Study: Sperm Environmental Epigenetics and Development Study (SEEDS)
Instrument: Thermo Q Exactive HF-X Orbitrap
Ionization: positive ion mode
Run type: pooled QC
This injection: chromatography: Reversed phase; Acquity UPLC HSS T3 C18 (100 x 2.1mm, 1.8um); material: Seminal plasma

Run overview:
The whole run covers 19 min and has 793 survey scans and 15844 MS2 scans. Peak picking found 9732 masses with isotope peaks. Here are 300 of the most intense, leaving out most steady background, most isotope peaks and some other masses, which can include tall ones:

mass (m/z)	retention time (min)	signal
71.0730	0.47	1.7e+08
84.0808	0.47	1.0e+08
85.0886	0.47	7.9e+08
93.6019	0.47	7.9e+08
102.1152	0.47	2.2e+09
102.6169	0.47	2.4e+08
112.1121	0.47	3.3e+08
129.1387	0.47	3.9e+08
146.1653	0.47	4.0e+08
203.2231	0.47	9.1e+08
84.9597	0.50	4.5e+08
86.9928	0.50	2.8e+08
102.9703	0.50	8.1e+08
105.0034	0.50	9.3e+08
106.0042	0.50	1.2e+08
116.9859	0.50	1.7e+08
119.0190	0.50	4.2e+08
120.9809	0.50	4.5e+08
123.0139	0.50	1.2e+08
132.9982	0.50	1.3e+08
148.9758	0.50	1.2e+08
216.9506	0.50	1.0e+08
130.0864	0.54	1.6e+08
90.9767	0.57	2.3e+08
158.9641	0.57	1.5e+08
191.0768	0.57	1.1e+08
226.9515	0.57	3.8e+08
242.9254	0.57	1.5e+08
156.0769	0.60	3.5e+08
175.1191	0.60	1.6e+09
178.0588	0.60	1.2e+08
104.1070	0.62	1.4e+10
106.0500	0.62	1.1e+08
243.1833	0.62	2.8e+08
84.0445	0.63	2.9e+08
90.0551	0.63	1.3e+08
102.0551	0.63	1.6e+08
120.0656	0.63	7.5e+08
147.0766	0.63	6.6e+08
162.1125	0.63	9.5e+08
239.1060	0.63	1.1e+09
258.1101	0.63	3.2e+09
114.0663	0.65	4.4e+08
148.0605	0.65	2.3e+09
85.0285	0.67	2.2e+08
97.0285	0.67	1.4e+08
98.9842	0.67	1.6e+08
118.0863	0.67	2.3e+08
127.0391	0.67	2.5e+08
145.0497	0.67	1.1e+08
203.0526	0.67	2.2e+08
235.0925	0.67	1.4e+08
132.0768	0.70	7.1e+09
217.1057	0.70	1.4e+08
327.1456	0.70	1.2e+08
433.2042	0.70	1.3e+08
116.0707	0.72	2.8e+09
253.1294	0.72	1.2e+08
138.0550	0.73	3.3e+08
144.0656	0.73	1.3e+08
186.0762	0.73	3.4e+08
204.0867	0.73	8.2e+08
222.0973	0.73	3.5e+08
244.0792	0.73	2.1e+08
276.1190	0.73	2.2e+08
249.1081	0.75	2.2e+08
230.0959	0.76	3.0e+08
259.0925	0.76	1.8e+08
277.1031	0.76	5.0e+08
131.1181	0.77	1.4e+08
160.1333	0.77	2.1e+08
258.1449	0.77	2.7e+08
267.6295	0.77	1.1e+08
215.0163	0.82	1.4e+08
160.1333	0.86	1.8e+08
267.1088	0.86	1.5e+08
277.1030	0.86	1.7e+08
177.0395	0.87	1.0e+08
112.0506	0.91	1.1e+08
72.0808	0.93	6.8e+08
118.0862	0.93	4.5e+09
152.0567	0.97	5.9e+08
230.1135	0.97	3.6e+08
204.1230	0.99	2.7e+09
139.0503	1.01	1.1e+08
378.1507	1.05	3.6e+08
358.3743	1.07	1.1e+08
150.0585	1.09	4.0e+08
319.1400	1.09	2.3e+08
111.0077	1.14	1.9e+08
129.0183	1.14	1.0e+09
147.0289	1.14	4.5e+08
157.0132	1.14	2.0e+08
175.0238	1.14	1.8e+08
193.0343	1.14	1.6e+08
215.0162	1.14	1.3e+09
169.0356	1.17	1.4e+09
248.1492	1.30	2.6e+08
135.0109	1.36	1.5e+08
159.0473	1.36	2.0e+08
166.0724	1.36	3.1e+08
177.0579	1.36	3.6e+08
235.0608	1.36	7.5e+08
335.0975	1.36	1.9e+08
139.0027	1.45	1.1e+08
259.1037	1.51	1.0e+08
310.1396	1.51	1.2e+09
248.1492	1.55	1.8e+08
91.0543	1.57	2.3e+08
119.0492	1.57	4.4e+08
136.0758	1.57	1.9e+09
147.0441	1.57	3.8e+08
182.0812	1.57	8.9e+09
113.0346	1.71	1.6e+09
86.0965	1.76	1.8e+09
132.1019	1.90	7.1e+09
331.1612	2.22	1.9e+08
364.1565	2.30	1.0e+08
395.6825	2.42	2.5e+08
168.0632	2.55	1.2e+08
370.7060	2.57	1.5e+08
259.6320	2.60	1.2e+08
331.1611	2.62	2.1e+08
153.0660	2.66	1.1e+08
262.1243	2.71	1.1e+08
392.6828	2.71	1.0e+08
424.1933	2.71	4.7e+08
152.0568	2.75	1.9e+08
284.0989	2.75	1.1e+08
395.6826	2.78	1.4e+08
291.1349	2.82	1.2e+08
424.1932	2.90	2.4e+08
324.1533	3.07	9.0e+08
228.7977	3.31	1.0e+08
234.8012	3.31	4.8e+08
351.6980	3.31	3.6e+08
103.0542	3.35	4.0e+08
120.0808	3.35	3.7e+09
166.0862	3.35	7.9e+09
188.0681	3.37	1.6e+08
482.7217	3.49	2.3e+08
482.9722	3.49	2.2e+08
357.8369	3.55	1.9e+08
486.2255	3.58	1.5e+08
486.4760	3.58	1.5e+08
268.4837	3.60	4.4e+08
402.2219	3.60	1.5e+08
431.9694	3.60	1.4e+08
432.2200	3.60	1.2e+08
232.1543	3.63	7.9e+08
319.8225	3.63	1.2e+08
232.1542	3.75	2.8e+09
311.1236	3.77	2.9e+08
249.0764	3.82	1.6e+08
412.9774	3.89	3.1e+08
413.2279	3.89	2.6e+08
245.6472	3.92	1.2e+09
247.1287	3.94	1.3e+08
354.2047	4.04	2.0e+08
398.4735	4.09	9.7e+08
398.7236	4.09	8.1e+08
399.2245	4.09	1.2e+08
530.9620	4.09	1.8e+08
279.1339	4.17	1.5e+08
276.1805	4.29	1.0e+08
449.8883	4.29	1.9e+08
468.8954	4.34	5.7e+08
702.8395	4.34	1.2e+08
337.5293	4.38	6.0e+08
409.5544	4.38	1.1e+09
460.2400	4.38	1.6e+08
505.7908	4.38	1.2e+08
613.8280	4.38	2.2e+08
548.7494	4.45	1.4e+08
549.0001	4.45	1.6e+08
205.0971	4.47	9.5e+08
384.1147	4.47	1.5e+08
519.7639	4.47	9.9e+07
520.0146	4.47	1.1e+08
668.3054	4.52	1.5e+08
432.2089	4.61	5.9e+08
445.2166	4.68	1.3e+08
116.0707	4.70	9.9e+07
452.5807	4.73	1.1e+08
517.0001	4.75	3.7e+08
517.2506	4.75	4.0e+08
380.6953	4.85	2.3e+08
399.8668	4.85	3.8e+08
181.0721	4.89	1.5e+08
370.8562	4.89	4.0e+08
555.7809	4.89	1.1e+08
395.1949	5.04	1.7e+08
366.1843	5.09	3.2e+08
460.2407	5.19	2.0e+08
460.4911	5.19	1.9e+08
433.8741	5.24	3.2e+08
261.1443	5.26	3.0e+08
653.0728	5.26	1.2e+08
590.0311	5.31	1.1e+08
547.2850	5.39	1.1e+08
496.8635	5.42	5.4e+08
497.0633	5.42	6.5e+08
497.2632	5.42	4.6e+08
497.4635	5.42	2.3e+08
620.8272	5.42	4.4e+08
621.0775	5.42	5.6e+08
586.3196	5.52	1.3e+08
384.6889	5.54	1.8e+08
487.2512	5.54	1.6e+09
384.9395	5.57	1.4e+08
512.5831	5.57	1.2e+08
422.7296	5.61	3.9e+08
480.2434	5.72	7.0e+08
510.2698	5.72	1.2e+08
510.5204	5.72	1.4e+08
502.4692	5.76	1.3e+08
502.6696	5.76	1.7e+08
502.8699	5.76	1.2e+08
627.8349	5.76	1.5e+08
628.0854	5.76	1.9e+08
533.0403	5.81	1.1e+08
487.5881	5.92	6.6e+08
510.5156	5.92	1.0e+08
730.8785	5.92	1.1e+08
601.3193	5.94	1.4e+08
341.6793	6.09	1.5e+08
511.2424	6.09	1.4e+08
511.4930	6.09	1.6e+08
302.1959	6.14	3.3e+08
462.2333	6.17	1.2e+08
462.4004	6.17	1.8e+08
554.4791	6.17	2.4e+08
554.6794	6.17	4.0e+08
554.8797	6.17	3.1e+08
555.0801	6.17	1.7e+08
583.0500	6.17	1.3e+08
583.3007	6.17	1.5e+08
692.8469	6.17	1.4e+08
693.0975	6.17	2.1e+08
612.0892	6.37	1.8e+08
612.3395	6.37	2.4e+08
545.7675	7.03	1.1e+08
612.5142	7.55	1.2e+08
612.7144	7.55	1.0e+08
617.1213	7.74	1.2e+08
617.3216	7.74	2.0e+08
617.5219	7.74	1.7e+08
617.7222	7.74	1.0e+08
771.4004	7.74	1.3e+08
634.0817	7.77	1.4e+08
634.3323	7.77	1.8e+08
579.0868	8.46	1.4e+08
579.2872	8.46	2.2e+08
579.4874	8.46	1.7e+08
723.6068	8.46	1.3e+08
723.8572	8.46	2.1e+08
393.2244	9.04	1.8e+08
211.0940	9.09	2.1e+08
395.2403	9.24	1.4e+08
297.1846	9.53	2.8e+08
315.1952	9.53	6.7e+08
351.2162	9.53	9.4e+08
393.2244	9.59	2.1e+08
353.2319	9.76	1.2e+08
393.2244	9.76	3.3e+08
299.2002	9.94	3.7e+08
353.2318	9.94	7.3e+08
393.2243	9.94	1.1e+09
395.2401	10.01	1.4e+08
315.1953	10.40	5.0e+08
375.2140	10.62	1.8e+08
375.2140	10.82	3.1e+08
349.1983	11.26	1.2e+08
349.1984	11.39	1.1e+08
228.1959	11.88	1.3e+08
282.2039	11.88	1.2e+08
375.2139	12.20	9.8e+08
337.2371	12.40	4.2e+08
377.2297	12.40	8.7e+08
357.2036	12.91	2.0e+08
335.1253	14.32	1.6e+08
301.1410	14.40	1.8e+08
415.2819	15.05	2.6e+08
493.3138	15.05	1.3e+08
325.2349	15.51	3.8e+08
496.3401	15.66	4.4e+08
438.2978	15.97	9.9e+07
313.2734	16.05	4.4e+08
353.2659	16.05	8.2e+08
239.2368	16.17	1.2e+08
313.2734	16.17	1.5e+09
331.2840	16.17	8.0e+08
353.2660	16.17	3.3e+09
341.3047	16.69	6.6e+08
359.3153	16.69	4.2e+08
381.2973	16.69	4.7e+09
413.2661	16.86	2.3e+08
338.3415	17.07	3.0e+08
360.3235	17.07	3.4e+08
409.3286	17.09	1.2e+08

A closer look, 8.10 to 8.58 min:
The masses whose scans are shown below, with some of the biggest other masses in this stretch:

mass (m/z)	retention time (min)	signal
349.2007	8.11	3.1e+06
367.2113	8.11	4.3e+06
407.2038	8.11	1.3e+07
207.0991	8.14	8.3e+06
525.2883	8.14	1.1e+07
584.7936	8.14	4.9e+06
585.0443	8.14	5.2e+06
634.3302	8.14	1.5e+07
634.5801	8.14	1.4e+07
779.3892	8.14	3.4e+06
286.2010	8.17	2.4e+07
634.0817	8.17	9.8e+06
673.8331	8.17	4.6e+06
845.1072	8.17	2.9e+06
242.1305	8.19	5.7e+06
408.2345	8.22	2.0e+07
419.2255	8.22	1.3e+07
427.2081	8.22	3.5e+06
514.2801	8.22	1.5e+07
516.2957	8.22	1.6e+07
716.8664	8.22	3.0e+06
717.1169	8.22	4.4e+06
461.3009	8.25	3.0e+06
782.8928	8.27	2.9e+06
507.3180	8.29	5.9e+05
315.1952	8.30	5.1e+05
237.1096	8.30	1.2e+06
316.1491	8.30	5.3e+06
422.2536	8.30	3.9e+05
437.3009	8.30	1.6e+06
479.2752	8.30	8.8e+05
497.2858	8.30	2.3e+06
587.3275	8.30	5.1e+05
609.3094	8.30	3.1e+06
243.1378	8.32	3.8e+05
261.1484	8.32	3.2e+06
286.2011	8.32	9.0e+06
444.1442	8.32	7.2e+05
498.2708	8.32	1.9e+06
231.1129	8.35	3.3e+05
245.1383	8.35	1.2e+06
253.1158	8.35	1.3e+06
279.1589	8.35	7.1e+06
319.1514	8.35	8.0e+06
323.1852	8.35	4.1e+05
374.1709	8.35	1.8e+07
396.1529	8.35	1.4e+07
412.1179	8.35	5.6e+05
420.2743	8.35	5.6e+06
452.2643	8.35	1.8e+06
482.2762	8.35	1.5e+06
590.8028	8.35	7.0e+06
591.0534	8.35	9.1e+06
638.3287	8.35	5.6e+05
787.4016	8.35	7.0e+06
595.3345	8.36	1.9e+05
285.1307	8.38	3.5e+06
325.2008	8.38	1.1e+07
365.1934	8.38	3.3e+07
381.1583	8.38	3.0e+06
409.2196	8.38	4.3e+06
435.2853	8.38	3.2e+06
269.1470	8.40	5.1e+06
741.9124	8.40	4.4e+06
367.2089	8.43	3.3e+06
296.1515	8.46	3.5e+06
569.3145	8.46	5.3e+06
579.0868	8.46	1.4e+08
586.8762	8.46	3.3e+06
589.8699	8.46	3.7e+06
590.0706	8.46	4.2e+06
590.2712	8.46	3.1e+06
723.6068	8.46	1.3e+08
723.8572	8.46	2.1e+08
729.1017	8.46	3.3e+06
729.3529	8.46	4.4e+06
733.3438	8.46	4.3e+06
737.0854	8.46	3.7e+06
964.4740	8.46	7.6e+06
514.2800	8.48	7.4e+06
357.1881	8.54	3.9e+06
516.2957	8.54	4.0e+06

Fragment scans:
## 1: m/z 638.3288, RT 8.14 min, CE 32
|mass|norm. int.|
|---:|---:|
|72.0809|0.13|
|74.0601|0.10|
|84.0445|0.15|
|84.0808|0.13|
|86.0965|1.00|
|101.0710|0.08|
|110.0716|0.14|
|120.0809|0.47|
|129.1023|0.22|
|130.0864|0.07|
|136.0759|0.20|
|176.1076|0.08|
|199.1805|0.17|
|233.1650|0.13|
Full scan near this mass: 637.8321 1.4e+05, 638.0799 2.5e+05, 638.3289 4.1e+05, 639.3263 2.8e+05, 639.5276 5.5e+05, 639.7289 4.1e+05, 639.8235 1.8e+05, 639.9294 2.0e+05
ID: Ranked ion formulas (unconfirmed): C31H48N3O11+ 0.21. By mass alone: 136.0759 C8H10NO+, 130.0864 C6H12NO2+, 129.1023 C6H13N2O+, 120.0809 C8H10N+, 110.0716 C5H8N3+, 101.0710 C4H9N2O+, 86.0965 C5H12N+, 84.0808 C5H10N+, 84.0445 C4H6NO+, 74.0601 C3H8NO+, 72.0809 C4H10N+. Possible markers: 136.0759 (tyrosine immonium), 120.0809 (phenylalanine immonium), 86.0965 (leucine or isoleucine immonium). The spectrum may be mixed.

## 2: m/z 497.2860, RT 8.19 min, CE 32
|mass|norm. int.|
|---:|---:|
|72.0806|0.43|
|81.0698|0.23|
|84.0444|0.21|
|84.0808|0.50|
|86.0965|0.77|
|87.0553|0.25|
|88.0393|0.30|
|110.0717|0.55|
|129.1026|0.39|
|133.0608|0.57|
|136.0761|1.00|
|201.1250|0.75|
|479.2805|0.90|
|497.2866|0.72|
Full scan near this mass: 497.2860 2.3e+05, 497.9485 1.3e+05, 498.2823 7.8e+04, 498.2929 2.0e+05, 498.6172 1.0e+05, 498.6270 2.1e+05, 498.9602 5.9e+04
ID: By mass alone: 136.0761 C8H10NO+, 129.1026 C6H13N2O+, 110.0717 C5H8N3+, 88.0393 C3H6NO2+, 87.0553 C3H7N2O+, 86.0965 C5H12N+, 84.0808 C5H10N+, 84.0444 C4H6NO+, 81.0698 C6H9+, 72.0806 C4H10N+. Possible markers: 136.0761 (tyrosine immonium), 110.0717 (histidine immonium), 86.0965 (leucine or isoleucine immonium).

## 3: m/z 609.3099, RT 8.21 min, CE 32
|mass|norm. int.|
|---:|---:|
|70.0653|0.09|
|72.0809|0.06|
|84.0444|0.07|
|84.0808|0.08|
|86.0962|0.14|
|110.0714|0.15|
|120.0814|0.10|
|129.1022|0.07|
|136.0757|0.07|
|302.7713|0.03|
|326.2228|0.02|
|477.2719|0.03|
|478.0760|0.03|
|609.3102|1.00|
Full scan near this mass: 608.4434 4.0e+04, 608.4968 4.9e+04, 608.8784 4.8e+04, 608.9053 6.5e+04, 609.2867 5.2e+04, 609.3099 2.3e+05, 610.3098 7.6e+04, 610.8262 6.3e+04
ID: By mass alone: 136.0757 C8H10NO+, 129.1022 C6H13N2O+, 120.0814 C8H10N+, 110.0714 C5H8N3+, 86.0962 C5H12N+, 84.0808 C5H10N+, 84.0444 C4H6NO+, 72.0809 C4H10N+, 70.0653 C4H8N+. Possible markers: 136.0757 (tyrosine immonium), 120.0814 (phenylalanine immonium), 110.0714 (histidine immonium).

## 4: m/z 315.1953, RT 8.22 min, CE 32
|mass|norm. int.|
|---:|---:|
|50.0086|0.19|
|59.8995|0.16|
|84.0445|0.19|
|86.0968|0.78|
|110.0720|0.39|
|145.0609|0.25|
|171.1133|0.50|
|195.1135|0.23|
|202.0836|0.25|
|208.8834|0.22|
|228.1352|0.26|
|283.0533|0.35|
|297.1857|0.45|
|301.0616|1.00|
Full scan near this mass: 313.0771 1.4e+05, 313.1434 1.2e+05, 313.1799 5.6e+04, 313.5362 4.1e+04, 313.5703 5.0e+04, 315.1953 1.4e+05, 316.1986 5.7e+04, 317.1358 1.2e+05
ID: Mass differences fit H2O to 297.1857. By mass alone: 86.0968 C5H12N+, 84.0445 C4H6NO+. Possible markers: 86.0968 (leucine or isoleucine immonium), 84.0445 (glutamate or glutamine fragment).

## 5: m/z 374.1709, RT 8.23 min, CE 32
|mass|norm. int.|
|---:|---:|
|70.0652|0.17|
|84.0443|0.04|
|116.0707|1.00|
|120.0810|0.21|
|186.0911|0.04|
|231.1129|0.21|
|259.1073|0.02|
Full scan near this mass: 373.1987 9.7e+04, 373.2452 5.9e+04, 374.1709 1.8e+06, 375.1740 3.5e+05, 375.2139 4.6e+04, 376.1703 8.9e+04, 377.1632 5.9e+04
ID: [M+H]+ of C19H23N3O5; a weak lead is O=C1CCC(C(=O)NC(Cc2ccccc2)C(=O)N2CCCC2C(=O)O)N1 or something close to it. (p = 0.62).
Annotated peaks:
  231.1129 = C13H15N2O2+
  120.0810 = C8H10N+
  116.0707 = C5H10NO2+
  70.0652 = C4H8N+

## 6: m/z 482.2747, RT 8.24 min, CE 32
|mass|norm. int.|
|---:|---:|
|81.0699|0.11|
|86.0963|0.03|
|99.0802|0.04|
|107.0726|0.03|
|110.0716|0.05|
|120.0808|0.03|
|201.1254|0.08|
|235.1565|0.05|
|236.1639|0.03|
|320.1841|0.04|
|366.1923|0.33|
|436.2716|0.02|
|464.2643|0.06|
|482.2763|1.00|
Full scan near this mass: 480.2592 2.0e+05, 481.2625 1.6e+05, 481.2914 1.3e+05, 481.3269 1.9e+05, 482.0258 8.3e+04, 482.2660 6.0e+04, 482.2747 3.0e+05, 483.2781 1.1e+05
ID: Mass differences fit H2O to 464.2643. By mass alone: 120.0808 C8H10N+, 110.0716 C5H8N3+, 99.0802 C6H11O+, 86.0963 C5H12N+, 81.0699 C6H9+.

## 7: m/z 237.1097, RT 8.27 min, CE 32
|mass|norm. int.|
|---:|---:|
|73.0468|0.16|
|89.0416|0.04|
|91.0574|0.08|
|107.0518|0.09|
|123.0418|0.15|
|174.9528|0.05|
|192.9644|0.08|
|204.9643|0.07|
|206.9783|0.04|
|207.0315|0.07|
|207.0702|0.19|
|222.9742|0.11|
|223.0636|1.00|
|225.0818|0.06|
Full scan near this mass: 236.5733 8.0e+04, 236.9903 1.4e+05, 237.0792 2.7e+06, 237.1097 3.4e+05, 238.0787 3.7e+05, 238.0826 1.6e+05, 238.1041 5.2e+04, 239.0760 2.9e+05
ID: Likely siloxane background ion. (p = 0.95) The spectrum may be mixed.

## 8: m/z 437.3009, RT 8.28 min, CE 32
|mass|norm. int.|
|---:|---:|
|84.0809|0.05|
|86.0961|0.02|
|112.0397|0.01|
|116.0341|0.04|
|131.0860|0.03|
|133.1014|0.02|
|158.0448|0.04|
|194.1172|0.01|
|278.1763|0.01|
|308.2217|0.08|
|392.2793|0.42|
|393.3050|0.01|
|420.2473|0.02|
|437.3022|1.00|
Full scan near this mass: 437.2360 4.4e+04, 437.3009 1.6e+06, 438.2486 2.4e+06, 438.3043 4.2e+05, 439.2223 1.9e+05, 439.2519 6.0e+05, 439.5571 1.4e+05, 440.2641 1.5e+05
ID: Ion formula probably C24H41N2O5+. This scan alone may not settle the call. (p = 0.79).
Annotated peaks:
  437.3022 = C24H41N2O5+ (precursor)
  392.2793 = C23H38NO4+ (loss of CH3NO)
  308.2217 = C18H30NO3+
  158.0448 = C6H8NO4+
  133.1014 = C10H13+
  131.0860 = C10H11+
  116.0341 = C4H6NO3+
  86.0961 = C5H12N+
  84.0809 = C5H10N+

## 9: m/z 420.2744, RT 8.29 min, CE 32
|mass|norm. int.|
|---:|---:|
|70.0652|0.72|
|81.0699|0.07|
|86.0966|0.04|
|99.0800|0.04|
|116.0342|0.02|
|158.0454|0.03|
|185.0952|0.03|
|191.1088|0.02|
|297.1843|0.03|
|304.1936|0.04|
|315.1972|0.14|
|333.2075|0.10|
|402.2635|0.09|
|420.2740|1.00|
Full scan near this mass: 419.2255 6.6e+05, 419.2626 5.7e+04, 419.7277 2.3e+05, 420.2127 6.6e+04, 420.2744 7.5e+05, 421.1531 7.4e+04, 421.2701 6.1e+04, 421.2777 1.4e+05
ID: Ion formula probably C24H38NO5+. (p = 0.51).
Annotated peaks:
  420.2740 = C24H38NO5+ (precursor)
  402.2635 = C24H36NO4+ (loss of H2O)
  333.2075 = C20H29O4+ (loss of C4H9NO)
  158.0454 = C6H8NO4+
  99.0800 = C6H11O+
  86.0966 = C5H12N+
  81.0699 = C6H9+
  70.0652 = C4H8N+

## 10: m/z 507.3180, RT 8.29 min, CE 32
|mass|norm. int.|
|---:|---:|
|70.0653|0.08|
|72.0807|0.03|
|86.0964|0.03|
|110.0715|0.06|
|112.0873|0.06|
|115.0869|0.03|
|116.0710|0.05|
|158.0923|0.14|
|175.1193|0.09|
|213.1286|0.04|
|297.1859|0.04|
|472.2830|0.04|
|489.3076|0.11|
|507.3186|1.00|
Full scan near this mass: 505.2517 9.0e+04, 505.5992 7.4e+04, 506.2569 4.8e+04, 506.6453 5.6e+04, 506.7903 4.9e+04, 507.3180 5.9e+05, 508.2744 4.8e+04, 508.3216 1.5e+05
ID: Likely formula C26H42N4O6 ([M+H]+, ion C26H43N4O6+). (p = 0.80).
Annotated peaks:
  507.3186 = C26H43N4O6+ (precursor)
  489.3076 = C26H41N4O5+ (loss of H2O)
  297.1859 = C20H25O2+
  175.1193 = C6H15N4O2+
  158.0923 = C6H12N3O2+
  116.0710 = C5H10NO2+
  115.0869 = C5H11N2O+
  112.0873 = C5H10N3+
  110.0715 = C5H8N3+
  86.0964 = C5H12N+
  72.0807 = C4H10N+
  70.0653 = C4H8N+

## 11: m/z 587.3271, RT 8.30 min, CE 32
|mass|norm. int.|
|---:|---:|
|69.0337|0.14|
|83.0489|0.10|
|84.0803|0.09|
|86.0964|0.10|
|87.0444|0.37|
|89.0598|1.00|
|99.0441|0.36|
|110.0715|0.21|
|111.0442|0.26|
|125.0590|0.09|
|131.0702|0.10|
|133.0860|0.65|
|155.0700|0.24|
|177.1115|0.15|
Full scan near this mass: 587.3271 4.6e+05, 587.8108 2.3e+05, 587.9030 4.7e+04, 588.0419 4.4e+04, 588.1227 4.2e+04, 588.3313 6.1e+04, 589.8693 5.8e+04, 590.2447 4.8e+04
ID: Likely formula C26H50O14 ([M+H]+, ion C26H51O14+). (p = 0.88).
Chance of each structure for C26H50O14 [M+H]+:
  OCCOCCOCCOCCOCCOC1COC2C(OCCOCCOCCOCCOCCO)COC12 (in silico): 0.09
  O=C(CCCCC(=O)OCCOCCOCCOCCOCCO)OCCOCCOCCOCCOCCO (in silico): 0.04
  something else: 0.87
Annotated peaks:
  177.1115 = C8H17O4+
  155.0700 = C8H11O3+
  133.0860 = C6H13O3+
  131.0702 = C6H11O3+
  125.0590 = C7H9O2+
  111.0442 = C6H7O2+
  99.0441 = C5H7O2+
  89.0598 = C4H9O2+
  87.0444 = C4H7O2+
  83.0489 = C5H7O+
  69.0337 = C4H5O+

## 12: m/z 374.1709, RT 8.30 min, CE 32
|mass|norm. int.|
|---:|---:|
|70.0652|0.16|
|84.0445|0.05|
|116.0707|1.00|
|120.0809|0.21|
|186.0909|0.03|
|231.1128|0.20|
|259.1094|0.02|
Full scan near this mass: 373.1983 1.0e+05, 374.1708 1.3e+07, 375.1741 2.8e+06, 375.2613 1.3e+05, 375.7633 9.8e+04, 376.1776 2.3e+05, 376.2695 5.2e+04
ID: [M+H]+ of C19H23N3O5; a weak lead is O=C1CCC(C(=O)NC(Cc2ccccc2)C(=O)N2CCCC2C(=O)O)N1 or something close to it. (p = 0.62).
Annotated peaks:
  231.1128 = C13H15N2O2+
  120.0809 = C8H10N+
  116.0707 = C5H10NO2+
  84.0445 = C4H6NO+
  70.0652 = C4H8N+

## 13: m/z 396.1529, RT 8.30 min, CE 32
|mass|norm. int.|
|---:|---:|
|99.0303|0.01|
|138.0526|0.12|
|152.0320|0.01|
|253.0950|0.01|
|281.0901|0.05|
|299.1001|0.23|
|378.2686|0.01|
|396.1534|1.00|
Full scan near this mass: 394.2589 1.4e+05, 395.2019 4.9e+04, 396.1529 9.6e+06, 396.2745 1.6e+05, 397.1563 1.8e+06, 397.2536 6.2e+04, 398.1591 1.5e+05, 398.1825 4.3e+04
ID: Appears at about the same time as scan 5, and the two masses fit one molecule, C19H23N3O5, as [M+H]+ there and [M+Na]+ here. So this ion is probably C19H23N3NaO5+.
Chance of each structure for C19H23N3O5 [M+Na]+:
  O=C1CCC(C(=O)NC(Cc2ccccc2)C(=O)N2CCCC2C(=O)O)N1: 0.48
  CC(C)CC(C(=O)N1CCCC1C(=O)O)n1c(O)nc2ccccc2c1=O: 0.05
  something else: 0.47
Annotated peaks:
  396.1534 = C19H23N3NaO5+ (precursor)
  299.1001 = C14H16N2NaO4+ (loss of C5H7NO)
  281.0901 = C14H14N2NaO3+
  253.0950 = C13H14N2NaO2+
  138.0526 = C5H9NNaO2+

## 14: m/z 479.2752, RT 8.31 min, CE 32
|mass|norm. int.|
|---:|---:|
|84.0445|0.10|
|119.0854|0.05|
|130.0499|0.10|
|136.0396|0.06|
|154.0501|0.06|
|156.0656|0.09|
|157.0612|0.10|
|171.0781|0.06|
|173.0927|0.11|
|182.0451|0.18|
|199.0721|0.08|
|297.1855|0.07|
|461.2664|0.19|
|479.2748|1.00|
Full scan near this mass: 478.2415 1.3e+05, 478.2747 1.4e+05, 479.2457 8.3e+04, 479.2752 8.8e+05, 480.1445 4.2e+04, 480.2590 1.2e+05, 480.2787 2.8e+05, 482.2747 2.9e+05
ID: Ion formula probably C25H39N2O7+. (p = 0.63).
Annotated peaks:
  479.2748 = C25H39N2O7+ (precursor)
  461.2664 = C25H37N2O6+ (loss of H2O)
  297.1855 = C20H25O2+
  199.0721 = C8H11N2O4+
  182.0451 = C8H8NO4+
  173.0927 = C7H13N2O3+
  157.0612 = C6H9N2O3+
  156.0656 = C7H10NO3+
  154.0501 = C7H8NO3+
  136.0396 = C7H6NO2+
  130.0499 = C5H8NO3+
  119.0854 = C9H11+
  84.0445 = C4H6NO+

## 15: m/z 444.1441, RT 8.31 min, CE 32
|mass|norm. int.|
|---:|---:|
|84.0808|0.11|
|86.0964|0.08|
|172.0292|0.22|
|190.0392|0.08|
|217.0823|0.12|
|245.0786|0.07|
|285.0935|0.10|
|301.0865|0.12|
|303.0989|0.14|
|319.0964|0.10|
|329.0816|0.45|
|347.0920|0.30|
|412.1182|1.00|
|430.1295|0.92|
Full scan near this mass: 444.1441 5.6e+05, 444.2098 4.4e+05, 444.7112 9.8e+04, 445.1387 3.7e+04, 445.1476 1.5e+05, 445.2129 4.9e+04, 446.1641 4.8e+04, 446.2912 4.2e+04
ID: Mass differences fit CH4O to 412.1182. By mass alone: 86.0964 C5H12N+, 84.0808 C5H10N+.

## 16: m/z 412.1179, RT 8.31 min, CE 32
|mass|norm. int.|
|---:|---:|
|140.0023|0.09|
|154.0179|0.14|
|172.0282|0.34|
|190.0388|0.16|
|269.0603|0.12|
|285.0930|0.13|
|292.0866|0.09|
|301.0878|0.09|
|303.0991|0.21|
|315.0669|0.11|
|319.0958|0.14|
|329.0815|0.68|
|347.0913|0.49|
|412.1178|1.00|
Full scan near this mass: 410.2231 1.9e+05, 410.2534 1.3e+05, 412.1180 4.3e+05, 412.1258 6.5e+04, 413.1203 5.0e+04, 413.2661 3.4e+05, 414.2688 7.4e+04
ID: Likely metal adduct ion. (p = 0.52)

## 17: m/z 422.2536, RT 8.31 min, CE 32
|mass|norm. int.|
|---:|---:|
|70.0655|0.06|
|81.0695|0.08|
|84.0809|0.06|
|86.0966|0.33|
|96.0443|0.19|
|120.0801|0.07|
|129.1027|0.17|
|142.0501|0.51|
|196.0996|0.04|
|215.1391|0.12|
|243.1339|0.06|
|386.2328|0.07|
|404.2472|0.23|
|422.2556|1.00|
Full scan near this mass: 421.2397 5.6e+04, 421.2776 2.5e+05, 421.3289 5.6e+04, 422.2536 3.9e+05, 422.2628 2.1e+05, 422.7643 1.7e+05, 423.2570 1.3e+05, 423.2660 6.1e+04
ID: Ion formula probably C23H36NO6+. (p = 0.63) The spectrum may be mixed.
Annotated peaks:
  422.2556 = C23H36NO6+ (precursor)
  386.2328 = C23H32NO4+ (loss of 2 H2O)
  142.0501 = C6H8NO3+
  120.0801 = C8H10N+
  96.0443 = C5H6NO+
  86.0966 = C5H12N+
  84.0809 = C5H10N+
  81.0695 = C6H9+
  70.0655 = C4H8N+

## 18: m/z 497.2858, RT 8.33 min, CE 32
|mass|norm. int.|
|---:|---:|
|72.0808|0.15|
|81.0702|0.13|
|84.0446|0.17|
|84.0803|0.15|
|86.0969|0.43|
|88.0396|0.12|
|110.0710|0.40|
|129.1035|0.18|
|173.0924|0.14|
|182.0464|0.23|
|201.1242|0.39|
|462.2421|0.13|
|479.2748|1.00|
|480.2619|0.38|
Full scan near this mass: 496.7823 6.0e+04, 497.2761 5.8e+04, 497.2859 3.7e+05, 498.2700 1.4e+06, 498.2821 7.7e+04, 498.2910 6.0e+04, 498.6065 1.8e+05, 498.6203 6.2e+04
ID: Composition C25H41N2O8+; not identified further. This ion alone may not settle the call. (p = 0.91).
Annotated peaks:
  479.2748 = C25H39N2O7+ (loss of H2O)
  201.1242 = C9H17N2O3+
  173.0924 = C7H13N2O3+
  88.0396 = C3H6NO2+
  86.0969 = C5H12N+
  84.0803 = C5H10N+
  84.0446 = C4H6NO+
  81.0702 = C6H9+
  72.0808 = C4H10N+

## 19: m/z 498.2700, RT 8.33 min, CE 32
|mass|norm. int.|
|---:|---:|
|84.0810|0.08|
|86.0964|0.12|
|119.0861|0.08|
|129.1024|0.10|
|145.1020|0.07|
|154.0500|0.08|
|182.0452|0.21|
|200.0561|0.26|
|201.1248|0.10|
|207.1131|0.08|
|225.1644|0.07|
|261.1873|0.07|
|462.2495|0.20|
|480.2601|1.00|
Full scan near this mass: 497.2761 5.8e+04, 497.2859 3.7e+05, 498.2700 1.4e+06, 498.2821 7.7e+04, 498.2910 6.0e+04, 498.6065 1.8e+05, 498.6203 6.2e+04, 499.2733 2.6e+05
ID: Composition C25H40NO9+; not identified further. (p = 0.93).
Annotated peaks:
  480.2601 = C25H38NO8+ (loss of H2O)
  462.2495 = C25H36NO7+ (loss of 2 H2O)
  225.1644 = C17H21+
  200.0561 = C8H10NO5+
  182.0452 = C8H8NO4+
  154.0500 = C7H8NO3+
  145.1020 = C11H13+
  119.0861 = C9H11+
  86.0964 = C5H12N+
  84.0810 = C5H10N+

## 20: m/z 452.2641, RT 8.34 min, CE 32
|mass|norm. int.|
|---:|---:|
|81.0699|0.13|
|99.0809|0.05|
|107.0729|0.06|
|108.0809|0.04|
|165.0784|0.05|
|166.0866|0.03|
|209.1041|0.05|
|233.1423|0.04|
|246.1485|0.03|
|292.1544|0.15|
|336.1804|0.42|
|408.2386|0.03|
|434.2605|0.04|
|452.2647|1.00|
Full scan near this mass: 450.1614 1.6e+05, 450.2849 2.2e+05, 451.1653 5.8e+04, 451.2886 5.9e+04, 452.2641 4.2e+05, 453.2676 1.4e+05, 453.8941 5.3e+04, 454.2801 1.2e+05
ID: Ion formula probably C24H38NO7+. (p = 0.81).
Annotated peaks:
  452.2647 = C24H38NO7+ (precursor)
  408.2386 = C22H34NO6+ (loss of C2H4O)
  336.1804 = C18H26NO5+
  292.1544 = C16H22NO4+
  246.1485 = C15H20NO2+
  209.1041 = C11H15NO3+•
  166.0866 = C9H12NO2+
  165.0784 = C9H11NO2+•
  108.0809 = C7H10N+
  107.0729 = C7H9N+•
  99.0809 = C6H11O+
  81.0699 = C6H9+

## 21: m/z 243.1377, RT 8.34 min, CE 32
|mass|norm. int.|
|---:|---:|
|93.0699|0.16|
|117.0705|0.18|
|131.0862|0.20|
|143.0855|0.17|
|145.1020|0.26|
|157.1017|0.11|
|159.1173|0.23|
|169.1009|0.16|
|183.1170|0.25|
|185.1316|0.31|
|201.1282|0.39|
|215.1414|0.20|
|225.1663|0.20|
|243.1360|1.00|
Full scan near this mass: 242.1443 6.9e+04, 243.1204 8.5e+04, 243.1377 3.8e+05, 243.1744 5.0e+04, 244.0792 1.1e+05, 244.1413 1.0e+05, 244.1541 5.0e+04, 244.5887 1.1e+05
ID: Mass differences fit C2H2O to 201.1282, C2H4O2 to 183.1170. By mass alone: 169.1009 C13H13+, 159.1173 C12H15+, 157.1017 C12H13+, 143.0855 C11H11+, 131.0862 C10H11+, 117.0705 C9H9+, 93.0699 C7H9+.

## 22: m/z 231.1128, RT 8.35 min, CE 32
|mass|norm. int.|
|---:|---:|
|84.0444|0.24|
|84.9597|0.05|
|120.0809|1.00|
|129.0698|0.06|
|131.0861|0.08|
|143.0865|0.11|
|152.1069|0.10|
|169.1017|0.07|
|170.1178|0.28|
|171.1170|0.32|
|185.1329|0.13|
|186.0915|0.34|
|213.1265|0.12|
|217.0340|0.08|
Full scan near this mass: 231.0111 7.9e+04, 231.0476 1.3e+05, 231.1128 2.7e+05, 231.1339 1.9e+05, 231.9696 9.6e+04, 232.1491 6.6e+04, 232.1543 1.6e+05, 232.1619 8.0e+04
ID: Elutes with scan 5, which has this ion among its fragments, so it may be a piece broken off in the ion source. From this scan alone: Ion formula probably C13H15N2O2+. This scan alone may not settle the call. (p = 0.79) The spectrum may be mixed.
Annotated peaks:
  186.0915 = C12H12NO+ (loss of CH3NO)
  143.0865 = C11H11+ (loss of C2H4N2O2)
  131.0861 = C10H11+
  129.0698 = C10H9+
  120.0809 = C8H10N+
  84.0444 = C4H6NO+

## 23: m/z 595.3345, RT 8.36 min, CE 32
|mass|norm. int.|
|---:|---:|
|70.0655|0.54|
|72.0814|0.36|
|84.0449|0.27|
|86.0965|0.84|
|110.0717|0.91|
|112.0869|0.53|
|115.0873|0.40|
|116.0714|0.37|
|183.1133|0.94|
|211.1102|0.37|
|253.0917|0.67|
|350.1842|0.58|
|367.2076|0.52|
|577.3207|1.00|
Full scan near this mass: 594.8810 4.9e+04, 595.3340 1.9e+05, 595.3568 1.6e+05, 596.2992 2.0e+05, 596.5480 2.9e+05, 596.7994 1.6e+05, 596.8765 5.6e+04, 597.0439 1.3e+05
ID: By mass alone: 112.0869 C5H10N3+, 110.0717 C5H8N3+, 86.0965 C5H12N+, 84.0449 C4H6NO+, 72.0814 C4H10N+, 70.0655 C4H8N+. Possible markers: 110.0717 (histidine immonium), 86.0965 (leucine or isoleucine immonium), 84.0449 (glutamate or glutamine fragment). The spectrum may be mixed.

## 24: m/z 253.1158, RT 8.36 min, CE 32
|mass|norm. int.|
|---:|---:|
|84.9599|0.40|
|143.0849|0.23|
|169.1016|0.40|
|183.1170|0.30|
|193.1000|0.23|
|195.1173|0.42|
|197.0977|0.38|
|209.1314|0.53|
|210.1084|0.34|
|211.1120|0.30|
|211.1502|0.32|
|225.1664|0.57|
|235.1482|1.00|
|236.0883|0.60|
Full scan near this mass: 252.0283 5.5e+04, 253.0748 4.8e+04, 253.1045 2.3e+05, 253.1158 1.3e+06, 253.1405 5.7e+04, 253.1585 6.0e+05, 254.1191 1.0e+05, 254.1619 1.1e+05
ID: Mass differences fit NH3 to 236.0883.

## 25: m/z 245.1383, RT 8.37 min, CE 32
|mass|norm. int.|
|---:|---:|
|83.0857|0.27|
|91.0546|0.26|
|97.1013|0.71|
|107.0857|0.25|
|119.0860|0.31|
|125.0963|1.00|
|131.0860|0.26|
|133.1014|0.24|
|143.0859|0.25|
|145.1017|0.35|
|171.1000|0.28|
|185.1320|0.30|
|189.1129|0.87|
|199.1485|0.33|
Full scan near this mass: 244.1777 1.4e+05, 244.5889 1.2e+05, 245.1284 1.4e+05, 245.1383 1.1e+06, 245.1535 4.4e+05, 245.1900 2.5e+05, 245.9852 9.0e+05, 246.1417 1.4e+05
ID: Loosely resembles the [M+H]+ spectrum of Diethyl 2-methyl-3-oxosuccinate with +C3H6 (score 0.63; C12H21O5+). Ranked ion formulas (unconfirmed): C12H21O5+ 0.85. Top candidate: [M+H]+ of C12H20O5. Assuming C12H21O5+: fragment formulas: 189.1129 C9H17O4+, 145.1017 C11H13+, 143.0859 C11H11+, 133.1014 C10H13+, 131.0860 C10H11+, 125.0963 C8H13O+, 119.0860 C9H11+, 107.0857 C8H11+, 97.1013 C7H13+, 91.0546 C7H7+, 83.0857 C6H11+. Mass differences fit C6H10O5 to 83.0857.

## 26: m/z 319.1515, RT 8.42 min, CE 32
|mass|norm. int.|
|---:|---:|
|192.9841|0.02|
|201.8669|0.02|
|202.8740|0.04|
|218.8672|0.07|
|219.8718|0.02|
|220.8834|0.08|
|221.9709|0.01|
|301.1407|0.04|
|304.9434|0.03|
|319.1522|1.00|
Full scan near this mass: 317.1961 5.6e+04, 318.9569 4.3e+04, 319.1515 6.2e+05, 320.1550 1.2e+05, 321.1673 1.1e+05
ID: Ion formula probably C16H24NaO5+. This scan alone may not settle the call.

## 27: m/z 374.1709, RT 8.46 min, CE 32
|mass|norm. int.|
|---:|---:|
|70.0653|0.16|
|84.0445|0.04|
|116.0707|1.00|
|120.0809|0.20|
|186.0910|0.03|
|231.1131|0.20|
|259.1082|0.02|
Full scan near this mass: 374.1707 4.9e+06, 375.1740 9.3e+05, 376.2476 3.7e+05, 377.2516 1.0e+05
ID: [M+H]+ of C19H23N3O5; a weak lead is O=C1CCC(C(=O)NC(Cc2ccccc2)C(=O)N2CCCC2C(=O)O)N1 or something close to it. (p = 0.62).
Annotated peaks:
  231.1131 = C13H15N2O2+
  120.0809 = C8H10N+
  116.0707 = C5H10NO2+
  70.0653 = C4H8N+

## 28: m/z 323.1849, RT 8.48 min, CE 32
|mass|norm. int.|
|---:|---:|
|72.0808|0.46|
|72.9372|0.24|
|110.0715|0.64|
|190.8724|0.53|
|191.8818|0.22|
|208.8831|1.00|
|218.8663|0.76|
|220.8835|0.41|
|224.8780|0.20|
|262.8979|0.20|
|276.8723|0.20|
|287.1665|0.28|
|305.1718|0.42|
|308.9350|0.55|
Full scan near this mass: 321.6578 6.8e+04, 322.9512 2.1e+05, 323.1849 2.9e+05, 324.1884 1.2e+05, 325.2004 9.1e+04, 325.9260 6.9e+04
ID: By mass alone: 110.0715 C5H8N3+, 72.0808 C4H10N+. Possible markers: 110.0715 (histidine immonium).

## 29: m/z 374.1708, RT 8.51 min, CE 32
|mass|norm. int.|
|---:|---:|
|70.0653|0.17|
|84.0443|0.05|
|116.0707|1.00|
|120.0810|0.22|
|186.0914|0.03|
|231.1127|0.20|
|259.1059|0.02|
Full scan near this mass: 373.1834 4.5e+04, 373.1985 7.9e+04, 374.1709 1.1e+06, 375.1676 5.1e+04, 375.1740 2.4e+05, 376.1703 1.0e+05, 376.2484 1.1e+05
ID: [M+H]+ of C19H23N3O5; a weak lead is O=C1CCC(C(=O)NC(Cc2ccccc2)C(=O)N2CCCC2C(=O)O)N1 or something close to it. (p = 0.62).
Annotated peaks:
  231.1127 = C13H15N2O2+
  120.0810 = C8H10N+
  116.0707 = C5H10NO2+
  84.0443 = C4H6NO+
  70.0653 = C4H8N+

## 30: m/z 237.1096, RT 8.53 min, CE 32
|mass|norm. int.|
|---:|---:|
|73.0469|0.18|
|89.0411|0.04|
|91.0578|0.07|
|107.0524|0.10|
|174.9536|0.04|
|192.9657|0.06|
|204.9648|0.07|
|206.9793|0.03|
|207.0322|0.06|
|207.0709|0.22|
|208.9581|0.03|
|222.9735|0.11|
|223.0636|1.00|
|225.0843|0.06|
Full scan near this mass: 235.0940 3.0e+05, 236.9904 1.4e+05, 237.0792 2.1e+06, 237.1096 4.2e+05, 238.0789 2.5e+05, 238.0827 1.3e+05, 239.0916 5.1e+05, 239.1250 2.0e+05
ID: Likely siloxane background ion. (p = 0.95) The spectrum may be mixed.

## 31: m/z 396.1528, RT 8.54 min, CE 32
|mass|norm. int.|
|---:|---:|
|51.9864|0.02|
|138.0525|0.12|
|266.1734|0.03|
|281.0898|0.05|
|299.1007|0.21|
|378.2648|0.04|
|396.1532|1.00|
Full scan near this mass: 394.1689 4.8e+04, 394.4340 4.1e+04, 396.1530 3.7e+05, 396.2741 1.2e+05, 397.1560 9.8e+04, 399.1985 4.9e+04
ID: This mass peaks at the same time as that of scan 5, and the two masses fit one molecule, C19H23N3O5, as [M+H]+ there and [M+Na]+ here. The ion is then C19H23N3NaO5+.
Chance of each structure for C19H23N3O5 [M+Na]+:
  O=C1CCC(C(=O)NC(Cc2ccccc2)C(=O)N2CCCC2C(=O)O)N1: 0.48
  CC(C)CC(C(=O)N1CCCC1C(=O)O)n1c(O)nc2ccccc2c1=O: 0.05
  something else: 0.47
Annotated peaks:
  396.1532 = C19H23N3NaO5+ (precursor)
  299.1007 = C14H16N2NaO4+ (loss of C5H7NO)
  281.0898 = C14H14N2NaO3+
  138.0525 = C5H9NNaO2+

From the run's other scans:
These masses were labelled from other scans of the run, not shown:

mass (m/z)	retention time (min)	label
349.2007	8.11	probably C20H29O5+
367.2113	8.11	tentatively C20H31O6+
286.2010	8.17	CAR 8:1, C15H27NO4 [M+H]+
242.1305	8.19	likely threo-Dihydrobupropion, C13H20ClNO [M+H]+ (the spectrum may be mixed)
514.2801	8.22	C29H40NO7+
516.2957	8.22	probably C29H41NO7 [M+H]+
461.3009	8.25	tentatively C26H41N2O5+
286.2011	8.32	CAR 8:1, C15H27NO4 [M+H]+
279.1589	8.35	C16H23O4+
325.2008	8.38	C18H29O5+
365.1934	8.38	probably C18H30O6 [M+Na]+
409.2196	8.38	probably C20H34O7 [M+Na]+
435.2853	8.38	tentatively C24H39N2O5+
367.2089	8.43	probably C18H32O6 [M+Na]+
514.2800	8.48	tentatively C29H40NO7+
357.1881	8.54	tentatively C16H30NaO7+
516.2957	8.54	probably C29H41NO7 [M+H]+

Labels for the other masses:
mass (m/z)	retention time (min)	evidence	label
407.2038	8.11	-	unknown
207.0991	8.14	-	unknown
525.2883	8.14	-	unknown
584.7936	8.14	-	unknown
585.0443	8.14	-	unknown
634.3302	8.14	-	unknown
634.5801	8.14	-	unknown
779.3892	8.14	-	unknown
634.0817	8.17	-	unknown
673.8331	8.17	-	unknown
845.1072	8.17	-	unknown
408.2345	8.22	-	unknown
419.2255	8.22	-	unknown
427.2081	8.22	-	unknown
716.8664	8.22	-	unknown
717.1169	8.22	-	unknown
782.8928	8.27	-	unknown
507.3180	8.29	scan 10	probably C26H42N4O6 [M+H]+
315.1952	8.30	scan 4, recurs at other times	unknown (perhaps background, or a peak's tail)
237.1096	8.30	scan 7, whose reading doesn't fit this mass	unknown
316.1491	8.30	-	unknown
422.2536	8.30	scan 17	tentatively C23H36NO6+ (the spectrum may be mixed)
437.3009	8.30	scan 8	tentatively C24H41N2O5+
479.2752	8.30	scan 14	tentatively C25H39N2O7+
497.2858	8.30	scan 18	probably C25H41N2O8+
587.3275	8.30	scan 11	probably C26H50O14 [M+H]+
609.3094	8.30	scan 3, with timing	probably [M+Na]+ of the molecule that gives 587.3275 (C26H50O14)
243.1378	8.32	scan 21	unknown
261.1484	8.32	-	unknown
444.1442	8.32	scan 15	unknown
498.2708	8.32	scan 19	C25H40NO9+
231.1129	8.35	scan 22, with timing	C13H15N2O2+, probably an in-source fragment of the molecule that gives 374.1709 (C19H23N3O5)
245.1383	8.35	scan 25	unknown
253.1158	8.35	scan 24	unknown
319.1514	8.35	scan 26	tentatively C16H24NaO5+
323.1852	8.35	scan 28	unknown
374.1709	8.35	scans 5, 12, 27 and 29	tentatively O=C1CCC(C(=O)NC(Cc2ccccc2)C(=O)N2CCCC2C(=O)O)N1 or an isomer, C19H23N3O5 [M+H]+
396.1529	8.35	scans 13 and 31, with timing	probably [M+Na]+ of the molecule that gives 374.1709 (C19H23N3O5)
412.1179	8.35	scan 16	probably a metal adduct ion
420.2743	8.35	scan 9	tentatively C24H38NO5+
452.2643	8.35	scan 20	tentatively C24H38NO7+
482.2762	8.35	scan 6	unknown
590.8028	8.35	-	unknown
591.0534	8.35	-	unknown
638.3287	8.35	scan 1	unknown
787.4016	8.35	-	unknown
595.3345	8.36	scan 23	unknown
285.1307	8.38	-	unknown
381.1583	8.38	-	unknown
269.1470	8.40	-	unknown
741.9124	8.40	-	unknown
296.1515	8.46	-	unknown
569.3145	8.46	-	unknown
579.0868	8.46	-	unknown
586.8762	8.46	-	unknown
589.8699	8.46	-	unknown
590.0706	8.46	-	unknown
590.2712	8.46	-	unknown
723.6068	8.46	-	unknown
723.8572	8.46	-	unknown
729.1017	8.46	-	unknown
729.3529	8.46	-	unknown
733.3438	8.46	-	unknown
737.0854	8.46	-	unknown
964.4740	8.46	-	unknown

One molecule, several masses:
- At 8.30 min, 2 masses probably come from one molecule, C26H50O14: 587.3275 [M+H]+ and 609.3094 [M+Na]+.
- At 8.35 min, 3 masses probably come from one molecule, tentatively O=C1CCC(C(=O)NC(Cc2ccccc2)C(=O)N2CCCC2C(=O)O)N1 or an isomer (C19H23N3O5): 374.1709 [M+H]+, 396.1529 [M+Na]+ and 231.1129 fragment.